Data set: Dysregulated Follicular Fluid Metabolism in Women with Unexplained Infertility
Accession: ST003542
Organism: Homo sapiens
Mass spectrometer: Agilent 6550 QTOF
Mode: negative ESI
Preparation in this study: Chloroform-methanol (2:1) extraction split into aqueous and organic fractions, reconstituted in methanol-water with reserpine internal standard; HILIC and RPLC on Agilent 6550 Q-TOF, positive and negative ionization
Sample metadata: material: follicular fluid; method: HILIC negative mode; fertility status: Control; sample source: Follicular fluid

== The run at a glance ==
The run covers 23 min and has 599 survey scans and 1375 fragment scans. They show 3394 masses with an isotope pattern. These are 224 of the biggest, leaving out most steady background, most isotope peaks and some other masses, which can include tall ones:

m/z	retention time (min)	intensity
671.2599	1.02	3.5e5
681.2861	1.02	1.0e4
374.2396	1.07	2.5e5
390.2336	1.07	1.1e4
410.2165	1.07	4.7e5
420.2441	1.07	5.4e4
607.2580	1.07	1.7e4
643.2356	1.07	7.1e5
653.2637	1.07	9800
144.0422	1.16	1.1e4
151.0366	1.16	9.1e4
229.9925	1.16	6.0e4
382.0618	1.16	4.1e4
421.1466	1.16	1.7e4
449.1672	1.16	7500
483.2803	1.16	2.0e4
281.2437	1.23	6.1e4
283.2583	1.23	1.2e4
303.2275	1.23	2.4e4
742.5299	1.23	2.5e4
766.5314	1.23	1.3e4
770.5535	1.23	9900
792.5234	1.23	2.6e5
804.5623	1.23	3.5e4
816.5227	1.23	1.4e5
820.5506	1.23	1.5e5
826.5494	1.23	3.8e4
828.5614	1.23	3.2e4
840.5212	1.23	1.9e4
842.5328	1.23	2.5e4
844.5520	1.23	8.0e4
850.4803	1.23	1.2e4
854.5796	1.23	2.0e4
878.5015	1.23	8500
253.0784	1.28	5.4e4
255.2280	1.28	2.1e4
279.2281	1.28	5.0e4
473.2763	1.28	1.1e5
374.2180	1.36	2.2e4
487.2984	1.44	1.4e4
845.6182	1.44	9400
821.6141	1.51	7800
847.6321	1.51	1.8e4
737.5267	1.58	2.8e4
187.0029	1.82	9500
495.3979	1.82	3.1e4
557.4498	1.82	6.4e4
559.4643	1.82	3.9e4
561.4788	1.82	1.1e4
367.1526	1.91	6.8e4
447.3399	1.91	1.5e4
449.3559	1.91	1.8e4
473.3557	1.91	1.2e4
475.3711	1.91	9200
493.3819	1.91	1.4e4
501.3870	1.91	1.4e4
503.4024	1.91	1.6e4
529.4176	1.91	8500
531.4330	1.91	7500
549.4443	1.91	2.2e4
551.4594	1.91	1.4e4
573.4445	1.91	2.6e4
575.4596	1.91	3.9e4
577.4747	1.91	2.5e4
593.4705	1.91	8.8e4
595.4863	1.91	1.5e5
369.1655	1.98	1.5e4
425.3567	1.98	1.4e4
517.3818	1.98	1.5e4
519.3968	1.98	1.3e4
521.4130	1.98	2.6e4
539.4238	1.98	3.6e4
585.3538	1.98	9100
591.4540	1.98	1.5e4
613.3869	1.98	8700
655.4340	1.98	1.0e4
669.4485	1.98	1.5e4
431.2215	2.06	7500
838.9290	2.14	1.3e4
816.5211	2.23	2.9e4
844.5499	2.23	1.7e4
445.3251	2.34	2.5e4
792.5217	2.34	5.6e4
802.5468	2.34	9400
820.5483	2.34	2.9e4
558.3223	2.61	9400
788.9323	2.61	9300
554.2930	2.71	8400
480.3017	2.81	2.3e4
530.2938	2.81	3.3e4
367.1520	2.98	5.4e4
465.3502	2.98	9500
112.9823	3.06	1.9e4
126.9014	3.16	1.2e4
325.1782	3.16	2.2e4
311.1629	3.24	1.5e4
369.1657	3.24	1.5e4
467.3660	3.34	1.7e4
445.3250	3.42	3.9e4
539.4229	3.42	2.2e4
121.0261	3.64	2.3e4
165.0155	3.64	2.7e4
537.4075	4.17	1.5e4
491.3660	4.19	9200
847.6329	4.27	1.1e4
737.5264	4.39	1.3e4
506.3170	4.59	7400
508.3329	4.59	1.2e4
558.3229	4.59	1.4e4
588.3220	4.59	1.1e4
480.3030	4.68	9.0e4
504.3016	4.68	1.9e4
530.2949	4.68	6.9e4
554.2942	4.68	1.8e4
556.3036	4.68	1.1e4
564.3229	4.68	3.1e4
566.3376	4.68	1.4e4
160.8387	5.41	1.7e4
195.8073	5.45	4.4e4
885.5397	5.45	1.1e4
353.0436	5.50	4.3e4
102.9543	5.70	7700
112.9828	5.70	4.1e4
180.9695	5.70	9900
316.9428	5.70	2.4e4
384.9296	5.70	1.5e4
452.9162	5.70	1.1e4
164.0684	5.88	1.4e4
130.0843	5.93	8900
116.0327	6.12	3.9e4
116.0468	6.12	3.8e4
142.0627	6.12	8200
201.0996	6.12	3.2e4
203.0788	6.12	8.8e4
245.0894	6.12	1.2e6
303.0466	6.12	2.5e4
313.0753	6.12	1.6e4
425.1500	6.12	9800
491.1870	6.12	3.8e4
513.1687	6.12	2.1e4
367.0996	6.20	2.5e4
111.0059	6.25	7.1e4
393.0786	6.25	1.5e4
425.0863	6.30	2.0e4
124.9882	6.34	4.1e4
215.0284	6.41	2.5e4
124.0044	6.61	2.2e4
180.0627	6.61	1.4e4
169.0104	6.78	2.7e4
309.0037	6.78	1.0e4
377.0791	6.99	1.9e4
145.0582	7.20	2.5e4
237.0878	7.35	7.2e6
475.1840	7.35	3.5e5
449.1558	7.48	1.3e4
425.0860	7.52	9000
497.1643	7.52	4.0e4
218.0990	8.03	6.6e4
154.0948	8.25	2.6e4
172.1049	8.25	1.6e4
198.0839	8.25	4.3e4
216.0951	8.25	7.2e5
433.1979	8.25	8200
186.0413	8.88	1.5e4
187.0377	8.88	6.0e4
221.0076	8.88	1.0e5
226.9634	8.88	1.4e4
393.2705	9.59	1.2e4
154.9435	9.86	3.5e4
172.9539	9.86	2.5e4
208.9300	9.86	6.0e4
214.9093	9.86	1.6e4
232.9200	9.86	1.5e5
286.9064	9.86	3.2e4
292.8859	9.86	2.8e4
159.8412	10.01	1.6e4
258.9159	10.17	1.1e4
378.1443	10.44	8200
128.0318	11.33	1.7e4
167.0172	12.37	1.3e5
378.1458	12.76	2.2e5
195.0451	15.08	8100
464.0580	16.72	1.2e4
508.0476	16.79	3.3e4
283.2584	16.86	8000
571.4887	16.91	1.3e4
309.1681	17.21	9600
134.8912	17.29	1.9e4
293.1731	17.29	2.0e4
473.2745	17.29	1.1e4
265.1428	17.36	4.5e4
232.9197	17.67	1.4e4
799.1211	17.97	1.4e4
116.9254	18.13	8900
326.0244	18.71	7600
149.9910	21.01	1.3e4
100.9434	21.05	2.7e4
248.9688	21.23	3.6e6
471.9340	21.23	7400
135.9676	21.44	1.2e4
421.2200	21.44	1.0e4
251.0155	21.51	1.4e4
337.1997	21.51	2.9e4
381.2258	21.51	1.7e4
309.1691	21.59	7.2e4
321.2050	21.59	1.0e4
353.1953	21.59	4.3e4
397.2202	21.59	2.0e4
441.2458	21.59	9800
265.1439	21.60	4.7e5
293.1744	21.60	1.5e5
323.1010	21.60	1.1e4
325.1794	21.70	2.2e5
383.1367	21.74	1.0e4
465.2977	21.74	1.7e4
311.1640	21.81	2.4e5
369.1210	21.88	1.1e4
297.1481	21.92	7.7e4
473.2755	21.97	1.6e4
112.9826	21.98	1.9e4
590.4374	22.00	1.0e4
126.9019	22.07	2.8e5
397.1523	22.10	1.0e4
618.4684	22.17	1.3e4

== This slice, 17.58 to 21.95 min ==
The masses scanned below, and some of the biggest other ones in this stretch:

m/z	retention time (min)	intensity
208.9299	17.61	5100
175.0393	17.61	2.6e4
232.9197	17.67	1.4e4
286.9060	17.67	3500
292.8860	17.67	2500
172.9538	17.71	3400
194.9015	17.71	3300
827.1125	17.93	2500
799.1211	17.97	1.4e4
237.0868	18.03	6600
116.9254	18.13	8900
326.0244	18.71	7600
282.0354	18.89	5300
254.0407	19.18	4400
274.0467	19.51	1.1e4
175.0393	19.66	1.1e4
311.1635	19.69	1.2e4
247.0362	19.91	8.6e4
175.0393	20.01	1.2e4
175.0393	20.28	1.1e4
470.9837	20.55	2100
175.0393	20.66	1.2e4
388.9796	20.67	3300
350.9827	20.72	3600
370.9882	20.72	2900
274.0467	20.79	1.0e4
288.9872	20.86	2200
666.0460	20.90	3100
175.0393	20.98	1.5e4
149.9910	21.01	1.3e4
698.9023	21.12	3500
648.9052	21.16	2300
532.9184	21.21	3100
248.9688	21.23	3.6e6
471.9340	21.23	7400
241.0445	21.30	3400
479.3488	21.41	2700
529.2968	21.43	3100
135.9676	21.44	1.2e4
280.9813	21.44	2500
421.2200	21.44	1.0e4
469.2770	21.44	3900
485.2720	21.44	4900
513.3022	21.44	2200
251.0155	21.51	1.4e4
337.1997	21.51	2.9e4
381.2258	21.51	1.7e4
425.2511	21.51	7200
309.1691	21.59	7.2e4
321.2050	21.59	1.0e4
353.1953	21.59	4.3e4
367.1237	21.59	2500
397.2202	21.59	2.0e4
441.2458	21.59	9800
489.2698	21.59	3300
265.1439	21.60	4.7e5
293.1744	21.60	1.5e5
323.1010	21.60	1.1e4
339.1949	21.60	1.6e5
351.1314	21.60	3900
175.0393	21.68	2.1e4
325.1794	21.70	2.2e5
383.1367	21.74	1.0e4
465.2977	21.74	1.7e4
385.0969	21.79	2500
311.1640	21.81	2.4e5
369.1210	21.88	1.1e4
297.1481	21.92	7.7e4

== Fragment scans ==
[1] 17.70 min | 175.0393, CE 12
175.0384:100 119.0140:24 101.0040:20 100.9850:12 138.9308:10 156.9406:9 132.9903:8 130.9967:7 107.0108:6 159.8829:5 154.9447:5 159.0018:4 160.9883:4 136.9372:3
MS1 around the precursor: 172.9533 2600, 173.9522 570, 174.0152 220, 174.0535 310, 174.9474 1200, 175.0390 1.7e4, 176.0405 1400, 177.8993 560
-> Ion formula probably C10H7O3-. This scan alone may not settle the call.

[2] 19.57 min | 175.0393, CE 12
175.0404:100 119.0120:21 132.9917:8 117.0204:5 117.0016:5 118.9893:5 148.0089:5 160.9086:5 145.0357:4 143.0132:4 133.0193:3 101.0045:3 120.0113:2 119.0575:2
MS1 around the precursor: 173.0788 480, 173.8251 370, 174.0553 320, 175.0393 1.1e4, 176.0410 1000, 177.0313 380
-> Likely calcium adduct ion: CaC4H11N2O3-. This scan alone may not settle the call.

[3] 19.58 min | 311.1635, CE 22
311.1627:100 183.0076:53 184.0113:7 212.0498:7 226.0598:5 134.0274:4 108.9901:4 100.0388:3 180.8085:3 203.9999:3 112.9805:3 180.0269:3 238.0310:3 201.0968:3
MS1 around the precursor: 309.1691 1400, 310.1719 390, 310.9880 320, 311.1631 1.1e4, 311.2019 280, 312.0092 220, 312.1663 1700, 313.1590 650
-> Ion formula probably C20H23O3-.

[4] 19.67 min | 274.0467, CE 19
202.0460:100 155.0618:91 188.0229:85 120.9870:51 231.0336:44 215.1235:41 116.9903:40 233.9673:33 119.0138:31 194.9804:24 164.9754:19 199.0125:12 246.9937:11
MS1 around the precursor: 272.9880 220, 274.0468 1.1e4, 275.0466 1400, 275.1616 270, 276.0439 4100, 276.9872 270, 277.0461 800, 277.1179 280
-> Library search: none. Candidate ion formulas, none certain: C10H13NO6P-, score 0.78. The first would be C10H14NO6P as [M-H]-.

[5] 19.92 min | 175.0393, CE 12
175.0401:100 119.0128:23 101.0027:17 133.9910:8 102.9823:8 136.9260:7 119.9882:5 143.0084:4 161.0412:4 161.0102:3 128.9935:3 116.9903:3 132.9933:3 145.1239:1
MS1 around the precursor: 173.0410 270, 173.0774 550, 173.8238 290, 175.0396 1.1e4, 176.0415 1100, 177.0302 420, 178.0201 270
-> Likely calcium adduct ion: CaC4H11N2O3-.

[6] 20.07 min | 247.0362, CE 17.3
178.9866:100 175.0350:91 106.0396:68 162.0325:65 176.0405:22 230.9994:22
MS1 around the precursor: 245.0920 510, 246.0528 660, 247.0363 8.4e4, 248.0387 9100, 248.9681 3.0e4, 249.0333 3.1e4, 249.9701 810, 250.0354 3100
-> Ion formula probably C8H11N2O5S-. This scan alone may not settle the call. Some main peaks are unassigned, so the spectrum may be mixed.

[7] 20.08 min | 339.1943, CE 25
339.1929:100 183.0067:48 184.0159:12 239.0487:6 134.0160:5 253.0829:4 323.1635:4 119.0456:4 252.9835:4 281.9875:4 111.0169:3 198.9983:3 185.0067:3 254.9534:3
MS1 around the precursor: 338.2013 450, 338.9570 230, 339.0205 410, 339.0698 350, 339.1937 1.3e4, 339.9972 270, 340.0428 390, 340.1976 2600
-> Ion formula probably C22H27O3-.
Annotated peaks:
  323.1635 C21H23O3- loss of CH4
  339.1929 C22H27O3- precursor

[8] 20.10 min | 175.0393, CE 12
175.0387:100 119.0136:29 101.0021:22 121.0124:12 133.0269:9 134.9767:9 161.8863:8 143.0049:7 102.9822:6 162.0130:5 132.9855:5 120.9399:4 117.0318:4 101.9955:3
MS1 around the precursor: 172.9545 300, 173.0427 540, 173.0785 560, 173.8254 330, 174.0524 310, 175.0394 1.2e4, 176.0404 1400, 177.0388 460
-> Ion formula probably C10H7O3-. This scan alone may not settle the call.

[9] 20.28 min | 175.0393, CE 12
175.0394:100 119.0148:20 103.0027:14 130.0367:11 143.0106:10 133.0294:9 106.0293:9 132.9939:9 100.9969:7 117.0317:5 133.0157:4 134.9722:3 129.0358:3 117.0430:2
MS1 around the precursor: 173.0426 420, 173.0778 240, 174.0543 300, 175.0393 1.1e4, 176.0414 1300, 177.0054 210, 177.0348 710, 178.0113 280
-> Ion formula probably C10H7O3-.

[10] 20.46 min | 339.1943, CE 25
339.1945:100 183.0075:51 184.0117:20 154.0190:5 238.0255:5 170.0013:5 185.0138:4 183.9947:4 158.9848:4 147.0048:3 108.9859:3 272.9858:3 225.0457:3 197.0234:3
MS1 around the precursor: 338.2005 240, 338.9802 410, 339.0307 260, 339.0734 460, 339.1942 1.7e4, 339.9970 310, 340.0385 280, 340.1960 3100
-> Ion formula probably C22H27O3-.

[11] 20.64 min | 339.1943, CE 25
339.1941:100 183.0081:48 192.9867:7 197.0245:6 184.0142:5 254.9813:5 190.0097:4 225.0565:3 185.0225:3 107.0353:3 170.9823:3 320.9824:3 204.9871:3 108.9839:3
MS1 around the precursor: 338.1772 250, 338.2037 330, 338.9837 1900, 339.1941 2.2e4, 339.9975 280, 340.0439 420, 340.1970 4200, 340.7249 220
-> Ion formula probably C22H27O3-.

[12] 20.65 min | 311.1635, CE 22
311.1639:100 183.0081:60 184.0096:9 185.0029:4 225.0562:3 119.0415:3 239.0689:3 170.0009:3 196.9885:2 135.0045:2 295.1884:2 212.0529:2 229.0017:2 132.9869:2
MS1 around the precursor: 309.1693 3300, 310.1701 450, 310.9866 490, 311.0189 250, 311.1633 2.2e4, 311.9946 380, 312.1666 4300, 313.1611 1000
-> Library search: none. Candidate ion formulas, none certain: C20H23O3-, score 0.59. The first would be C20H24O3 as [M-H]-.

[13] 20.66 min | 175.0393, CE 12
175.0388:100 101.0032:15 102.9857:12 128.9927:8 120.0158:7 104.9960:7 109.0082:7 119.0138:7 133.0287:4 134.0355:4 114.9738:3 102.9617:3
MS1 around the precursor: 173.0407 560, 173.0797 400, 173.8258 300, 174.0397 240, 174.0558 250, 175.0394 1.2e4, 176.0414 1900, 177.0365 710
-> Composition C10H7O3-; not identified further. This scan alone may not settle the call.

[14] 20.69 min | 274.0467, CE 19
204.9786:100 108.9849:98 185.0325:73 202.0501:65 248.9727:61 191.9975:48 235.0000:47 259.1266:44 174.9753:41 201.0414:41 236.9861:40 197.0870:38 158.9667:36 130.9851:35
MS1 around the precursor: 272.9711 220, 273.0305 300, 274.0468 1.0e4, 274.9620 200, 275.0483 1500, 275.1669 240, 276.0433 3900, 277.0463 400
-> Ion formula probably C11H13ClNO5-.

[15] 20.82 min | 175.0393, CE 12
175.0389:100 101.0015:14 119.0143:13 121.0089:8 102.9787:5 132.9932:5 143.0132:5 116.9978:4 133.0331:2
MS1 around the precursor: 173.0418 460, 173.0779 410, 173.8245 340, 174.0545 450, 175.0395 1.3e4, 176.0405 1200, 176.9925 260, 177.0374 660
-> Likely calcium adduct ion: CaC4H11N2O3-.

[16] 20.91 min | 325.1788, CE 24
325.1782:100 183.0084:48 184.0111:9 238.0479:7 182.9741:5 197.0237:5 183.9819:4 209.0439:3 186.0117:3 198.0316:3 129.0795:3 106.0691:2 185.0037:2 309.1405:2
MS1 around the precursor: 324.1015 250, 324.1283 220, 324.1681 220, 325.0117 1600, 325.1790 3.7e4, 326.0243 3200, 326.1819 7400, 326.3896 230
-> Ion formula probably C21H25O3-.

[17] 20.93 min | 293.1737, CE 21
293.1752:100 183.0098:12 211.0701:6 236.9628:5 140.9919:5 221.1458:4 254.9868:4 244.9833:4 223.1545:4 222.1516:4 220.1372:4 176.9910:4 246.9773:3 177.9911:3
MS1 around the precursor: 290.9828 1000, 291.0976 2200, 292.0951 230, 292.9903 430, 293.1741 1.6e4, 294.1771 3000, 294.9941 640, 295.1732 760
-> Ion formula probably C17H25O4-.

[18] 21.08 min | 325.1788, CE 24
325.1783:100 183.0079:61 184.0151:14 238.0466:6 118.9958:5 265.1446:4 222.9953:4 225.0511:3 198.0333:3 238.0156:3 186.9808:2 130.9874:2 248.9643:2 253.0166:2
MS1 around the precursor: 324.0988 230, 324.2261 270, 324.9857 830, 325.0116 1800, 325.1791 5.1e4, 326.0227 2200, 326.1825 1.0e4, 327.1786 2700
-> Ion formula probably C21H25O3-.

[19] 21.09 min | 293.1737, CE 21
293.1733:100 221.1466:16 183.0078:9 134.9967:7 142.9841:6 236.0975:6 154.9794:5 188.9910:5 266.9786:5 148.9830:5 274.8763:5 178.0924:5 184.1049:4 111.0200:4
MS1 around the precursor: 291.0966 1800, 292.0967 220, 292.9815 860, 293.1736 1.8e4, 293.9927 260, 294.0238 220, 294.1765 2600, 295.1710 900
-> Ion formula probably C17H25O4-.

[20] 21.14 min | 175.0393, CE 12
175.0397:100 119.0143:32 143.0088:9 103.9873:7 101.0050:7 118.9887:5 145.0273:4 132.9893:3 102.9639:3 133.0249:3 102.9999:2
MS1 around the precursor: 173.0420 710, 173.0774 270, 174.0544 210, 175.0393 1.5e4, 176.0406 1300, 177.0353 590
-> Likely calcium adduct ion: CaC4H11N2O3-.

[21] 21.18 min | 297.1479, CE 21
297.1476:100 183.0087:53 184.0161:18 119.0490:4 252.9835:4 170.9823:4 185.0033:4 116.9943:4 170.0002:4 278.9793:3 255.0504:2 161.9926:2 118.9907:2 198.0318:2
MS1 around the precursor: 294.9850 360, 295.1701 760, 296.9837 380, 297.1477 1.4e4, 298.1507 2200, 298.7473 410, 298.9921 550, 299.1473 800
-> Ion formula probably C19H21O3-.

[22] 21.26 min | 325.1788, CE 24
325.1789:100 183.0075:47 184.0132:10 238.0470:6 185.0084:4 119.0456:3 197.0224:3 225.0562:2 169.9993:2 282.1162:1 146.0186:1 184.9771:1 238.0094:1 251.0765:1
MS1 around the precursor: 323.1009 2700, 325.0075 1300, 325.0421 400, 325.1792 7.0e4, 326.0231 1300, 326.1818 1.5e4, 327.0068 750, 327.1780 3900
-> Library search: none. Candidate ion formulas, none certain: C21H25O3-, score 0.58. The first would be C21H26O3 as [M-H]-.

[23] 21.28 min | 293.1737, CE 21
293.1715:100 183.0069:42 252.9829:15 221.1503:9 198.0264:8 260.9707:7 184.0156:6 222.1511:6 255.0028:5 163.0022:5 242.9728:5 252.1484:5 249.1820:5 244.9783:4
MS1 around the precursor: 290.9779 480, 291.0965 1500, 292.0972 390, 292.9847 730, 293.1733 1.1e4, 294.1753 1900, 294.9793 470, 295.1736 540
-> Ion formula probably C17H25O4-.

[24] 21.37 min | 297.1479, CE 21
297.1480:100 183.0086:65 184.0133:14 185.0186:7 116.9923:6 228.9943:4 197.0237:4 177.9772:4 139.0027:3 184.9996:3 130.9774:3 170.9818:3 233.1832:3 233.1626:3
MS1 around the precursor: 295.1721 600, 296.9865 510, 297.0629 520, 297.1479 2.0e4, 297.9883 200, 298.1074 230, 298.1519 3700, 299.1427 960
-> Composition C19H21O3-; not identified further. This scan alone may not settle the call.

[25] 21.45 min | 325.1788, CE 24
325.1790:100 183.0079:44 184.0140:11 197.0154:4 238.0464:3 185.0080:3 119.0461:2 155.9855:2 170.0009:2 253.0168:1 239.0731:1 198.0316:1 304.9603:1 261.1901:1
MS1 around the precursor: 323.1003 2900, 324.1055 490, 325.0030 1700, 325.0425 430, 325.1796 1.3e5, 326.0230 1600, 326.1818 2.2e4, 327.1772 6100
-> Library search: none. Candidate ion formulas, none certain: C21H25O3-, score 0.51. The first would be C21H26O3 as [M-H]-.

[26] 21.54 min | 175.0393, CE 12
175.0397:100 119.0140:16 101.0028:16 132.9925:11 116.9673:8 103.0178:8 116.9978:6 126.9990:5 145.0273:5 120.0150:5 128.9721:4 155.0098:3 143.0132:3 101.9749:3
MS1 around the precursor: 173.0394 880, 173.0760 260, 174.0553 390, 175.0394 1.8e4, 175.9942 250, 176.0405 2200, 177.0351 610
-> Likely calcium adduct ion: CaC4H11N2O3-. This scan alone may not settle the call.

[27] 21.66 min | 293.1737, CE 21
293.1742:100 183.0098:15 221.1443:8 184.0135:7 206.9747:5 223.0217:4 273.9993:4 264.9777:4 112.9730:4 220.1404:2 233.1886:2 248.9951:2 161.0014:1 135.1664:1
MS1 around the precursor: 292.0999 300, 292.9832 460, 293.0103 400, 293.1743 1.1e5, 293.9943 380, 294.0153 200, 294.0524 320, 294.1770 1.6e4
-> Ion formula probably C17H25O4-. This scan alone may not settle the call.

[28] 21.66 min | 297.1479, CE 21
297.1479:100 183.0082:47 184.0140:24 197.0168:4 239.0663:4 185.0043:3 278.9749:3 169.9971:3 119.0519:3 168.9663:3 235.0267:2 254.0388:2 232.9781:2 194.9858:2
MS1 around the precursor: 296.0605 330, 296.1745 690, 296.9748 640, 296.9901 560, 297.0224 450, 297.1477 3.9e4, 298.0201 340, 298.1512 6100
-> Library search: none. Candidate ion formulas, none certain: C19H21O3-, score 0.80. The first would be C19H22O3 as [M-H]-.

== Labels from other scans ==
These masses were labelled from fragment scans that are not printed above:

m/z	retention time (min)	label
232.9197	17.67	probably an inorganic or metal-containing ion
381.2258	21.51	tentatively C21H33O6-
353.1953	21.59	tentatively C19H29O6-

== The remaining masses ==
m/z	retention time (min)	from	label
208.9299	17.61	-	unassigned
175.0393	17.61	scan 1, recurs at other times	tentatively C10H7O3- (perhaps background, or a peak's tail)
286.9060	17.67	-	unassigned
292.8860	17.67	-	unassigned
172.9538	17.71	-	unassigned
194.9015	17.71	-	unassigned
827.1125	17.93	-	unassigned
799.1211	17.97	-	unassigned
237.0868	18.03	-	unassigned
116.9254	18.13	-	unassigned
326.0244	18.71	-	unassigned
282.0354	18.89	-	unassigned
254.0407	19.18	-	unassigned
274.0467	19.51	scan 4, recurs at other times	unassigned (perhaps background, or a peak's tail)
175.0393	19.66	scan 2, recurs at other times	probably a calcium adduct ion (perhaps background, or a peak's tail)
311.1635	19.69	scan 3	tentatively C20H23O3-
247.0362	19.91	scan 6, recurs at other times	tentatively C8H11N2O5S- (the spectrum may be mixed) (perhaps background, or a peak's tail)
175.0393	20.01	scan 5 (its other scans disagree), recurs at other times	probably a calcium adduct ion (perhaps background, or a peak's tail)
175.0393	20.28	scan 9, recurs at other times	tentatively C10H7O3- (perhaps background, or a peak's tail)
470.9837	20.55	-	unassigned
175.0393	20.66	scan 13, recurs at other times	probably C10H7O3- (perhaps background, or a peak's tail)
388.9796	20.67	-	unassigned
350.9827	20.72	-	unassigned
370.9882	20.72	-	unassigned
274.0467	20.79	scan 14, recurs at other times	tentatively C11H13ClNO5- (perhaps background, or a peak's tail)
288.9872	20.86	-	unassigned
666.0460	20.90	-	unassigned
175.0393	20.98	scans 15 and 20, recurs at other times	probably a calcium adduct ion (perhaps background, or a peak's tail)
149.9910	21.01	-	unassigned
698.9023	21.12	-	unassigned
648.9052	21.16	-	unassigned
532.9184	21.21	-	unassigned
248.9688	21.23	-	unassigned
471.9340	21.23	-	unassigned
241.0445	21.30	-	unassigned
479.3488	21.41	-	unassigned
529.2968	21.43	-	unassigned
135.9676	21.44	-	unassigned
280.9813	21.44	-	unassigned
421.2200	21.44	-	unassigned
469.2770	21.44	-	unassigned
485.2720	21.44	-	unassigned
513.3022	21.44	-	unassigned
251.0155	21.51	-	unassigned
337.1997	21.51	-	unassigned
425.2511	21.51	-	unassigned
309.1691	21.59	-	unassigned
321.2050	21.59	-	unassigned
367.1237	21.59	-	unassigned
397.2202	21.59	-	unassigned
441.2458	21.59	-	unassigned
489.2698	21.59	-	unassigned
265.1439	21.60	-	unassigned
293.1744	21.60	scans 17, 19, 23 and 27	tentatively C17H25O4-
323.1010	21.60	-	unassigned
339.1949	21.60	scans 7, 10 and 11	tentatively C22H27O3-
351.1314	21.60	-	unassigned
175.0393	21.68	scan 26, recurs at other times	probably a calcium adduct ion (perhaps background, or a peak's tail)
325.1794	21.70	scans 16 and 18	tentatively C21H25O3-
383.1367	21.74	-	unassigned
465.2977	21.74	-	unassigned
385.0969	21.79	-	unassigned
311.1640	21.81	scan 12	unassigned
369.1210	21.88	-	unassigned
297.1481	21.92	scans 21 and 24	tentatively C19H21O3-